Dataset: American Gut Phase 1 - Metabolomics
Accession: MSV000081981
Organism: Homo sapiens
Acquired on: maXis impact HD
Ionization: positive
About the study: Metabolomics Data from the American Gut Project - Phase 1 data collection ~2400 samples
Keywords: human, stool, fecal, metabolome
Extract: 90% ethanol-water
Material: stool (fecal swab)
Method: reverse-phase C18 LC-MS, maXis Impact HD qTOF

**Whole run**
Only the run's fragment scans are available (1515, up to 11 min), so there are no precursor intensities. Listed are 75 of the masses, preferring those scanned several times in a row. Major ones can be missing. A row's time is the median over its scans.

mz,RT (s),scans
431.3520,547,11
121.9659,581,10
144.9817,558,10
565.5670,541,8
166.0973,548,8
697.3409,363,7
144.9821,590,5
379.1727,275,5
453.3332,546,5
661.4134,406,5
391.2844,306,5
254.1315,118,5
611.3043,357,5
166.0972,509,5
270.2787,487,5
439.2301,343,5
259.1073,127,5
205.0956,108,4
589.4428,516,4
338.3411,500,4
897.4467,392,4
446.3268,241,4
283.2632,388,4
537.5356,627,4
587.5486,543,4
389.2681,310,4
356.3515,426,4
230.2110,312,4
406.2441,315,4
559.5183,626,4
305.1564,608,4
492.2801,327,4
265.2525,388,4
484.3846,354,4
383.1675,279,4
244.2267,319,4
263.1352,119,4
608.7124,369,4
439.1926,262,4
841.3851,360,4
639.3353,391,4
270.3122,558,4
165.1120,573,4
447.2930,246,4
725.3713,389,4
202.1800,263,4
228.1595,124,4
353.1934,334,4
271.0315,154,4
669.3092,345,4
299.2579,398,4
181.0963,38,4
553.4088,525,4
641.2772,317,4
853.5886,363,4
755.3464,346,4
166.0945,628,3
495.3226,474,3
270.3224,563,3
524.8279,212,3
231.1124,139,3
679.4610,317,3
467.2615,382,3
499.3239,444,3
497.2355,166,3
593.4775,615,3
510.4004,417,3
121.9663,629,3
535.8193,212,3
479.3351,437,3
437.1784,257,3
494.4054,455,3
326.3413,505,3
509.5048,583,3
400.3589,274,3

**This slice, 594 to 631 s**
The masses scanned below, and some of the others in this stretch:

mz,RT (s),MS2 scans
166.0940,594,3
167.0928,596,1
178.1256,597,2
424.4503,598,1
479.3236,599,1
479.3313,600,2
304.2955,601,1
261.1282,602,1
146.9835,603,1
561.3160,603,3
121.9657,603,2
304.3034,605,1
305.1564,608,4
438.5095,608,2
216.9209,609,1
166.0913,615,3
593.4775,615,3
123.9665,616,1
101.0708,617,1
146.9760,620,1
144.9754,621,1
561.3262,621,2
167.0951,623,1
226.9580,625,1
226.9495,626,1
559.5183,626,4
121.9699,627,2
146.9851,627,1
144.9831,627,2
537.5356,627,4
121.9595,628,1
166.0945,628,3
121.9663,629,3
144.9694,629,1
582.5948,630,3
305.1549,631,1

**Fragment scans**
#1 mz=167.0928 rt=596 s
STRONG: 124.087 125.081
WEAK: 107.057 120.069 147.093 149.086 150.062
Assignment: Best ion formula, uncertain: C7H11N4O+. This scan alone may not settle the call. Estimated probability 0.64.
Assigned peaks:
124.087: C6H10N3+ (loss of HNCO)

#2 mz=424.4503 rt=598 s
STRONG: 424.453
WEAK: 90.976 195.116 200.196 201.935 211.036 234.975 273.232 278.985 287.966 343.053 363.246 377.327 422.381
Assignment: Best ion formula, uncertain: C28H58NO+. This scan alone may not settle the call.

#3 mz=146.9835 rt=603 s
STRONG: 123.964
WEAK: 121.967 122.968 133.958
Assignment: Reads as inorganic or metal-containing ion. Estimated probability 0.80.

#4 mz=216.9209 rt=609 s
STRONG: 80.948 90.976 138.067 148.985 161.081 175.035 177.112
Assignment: Probably not a sample metabolite as such: salt cluster ion, C2O2ClF3Na3+. This scan alone may not settle the call. Estimated probability 0.94.

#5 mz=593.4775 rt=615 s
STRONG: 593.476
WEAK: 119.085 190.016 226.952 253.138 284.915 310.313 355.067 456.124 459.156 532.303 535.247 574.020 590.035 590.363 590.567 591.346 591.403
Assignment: Best ion formula, uncertain: C36H65O6+. This scan alone may not settle the call.

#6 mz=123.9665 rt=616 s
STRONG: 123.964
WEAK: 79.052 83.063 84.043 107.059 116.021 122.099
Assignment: Reads as inorganic or metal-containing ion. This scan alone may not settle the call. Estimated probability 0.71.

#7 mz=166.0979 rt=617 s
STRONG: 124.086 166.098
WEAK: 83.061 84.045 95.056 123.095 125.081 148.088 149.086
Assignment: Likely formula C8H11N3O ([M+H]+, ion C8H12N3O+). This scan alone may not settle the call. Estimated probability 0.77.
Ranked candidates for C8H11N3O [M+H]+:
N-(2,5-dimethylpyrimidin-4-yl)acetamide, CC(=O)Nc1nc(C)ncc1C (in silico) (6%)
N-(2,6-dimethylpyrimidin-4-yl)acetamide, CC(=O)Nc1cc(C)nc(C)n1 (in silico) (4%)
N-(4,6-dimethylpyrimidin-2-yl)acetamide, CC(=O)Nc1nc(C)cc(C)n1 (4%)
none of these (86%)
Assigned peaks:
83.061: C4H7N2+ (loss of C4H5NO)
84.045: C4H6NO+ (loss of C4H6N2)
124.086: C6H10N3+ (loss of C2H2O)
166.098: precursor

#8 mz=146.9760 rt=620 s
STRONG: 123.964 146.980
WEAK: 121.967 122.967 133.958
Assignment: Reads as inorganic or metal-containing ion. Estimated probability 0.80.

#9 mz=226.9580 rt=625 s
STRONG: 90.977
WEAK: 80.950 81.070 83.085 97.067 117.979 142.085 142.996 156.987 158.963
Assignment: Reads as inorganic or metal-containing ion. Estimated probability 0.65.

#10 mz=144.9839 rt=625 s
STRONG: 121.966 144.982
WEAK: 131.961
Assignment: Best ion formula, uncertain: C5H2N2NaS+. This scan alone may not settle the call. Some main peaks are unassigned, so the spectrum may be mixed.

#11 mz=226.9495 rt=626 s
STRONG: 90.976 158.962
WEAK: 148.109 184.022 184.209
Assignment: Reads as salt cluster ion. Estimated probability 0.97.

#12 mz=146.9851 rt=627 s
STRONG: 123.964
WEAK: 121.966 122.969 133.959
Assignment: Reads as inorganic or metal-containing ion. Estimated probability 0.80.

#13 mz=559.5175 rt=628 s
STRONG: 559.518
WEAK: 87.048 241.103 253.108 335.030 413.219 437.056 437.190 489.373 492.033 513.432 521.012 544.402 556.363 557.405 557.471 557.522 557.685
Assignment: Best ion formula, uncertain: C34H68N2NaO2+. Another ion of the same compound would help confirm this.

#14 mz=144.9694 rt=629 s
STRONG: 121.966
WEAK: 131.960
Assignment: Reads as inorganic or metal-containing ion. Estimated probability 0.80.

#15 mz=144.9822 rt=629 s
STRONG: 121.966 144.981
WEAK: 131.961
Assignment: Reads as inorganic or metal-containing ion. Estimated probability 0.80.

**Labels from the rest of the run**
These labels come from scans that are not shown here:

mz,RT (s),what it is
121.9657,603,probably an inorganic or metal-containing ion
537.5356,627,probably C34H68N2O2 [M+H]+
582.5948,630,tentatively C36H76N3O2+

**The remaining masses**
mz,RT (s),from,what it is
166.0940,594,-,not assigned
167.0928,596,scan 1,tentatively C7H11N4O+
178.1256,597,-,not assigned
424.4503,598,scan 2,tentatively C28H58NO+
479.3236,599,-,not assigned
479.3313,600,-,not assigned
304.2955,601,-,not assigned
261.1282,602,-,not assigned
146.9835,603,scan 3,probably an inorganic or metal-containing ion
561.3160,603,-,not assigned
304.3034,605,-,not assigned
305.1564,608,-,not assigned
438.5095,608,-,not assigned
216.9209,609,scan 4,probably a salt cluster ion
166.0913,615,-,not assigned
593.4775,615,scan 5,tentatively C36H65O6+
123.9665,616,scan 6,probably an inorganic or metal-containing ion
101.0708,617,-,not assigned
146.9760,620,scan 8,probably an inorganic or metal-containing ion
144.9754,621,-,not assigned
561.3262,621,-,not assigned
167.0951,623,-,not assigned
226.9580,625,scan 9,probably an inorganic or metal-containing ion
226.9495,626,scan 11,probably a salt cluster ion
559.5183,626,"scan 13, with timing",probably [M+Na]+ of the molecule that gives 537.5356 (C34H68N2O2)
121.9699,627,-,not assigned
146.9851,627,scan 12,probably an inorganic or metal-containing ion
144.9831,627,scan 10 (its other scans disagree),tentatively C5H2N2NaS+ (the spectrum may be mixed)
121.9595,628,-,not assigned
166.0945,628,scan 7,probably C8H11N3O [M+H]+
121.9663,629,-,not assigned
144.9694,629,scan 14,probably an inorganic or metal-containing ion
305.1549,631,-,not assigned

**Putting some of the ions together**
- At 627 s, 2 masses probably come from one molecule, C34H68N2O2: 537.5356 [M+H]+ and 559.5183 [M+Na]+.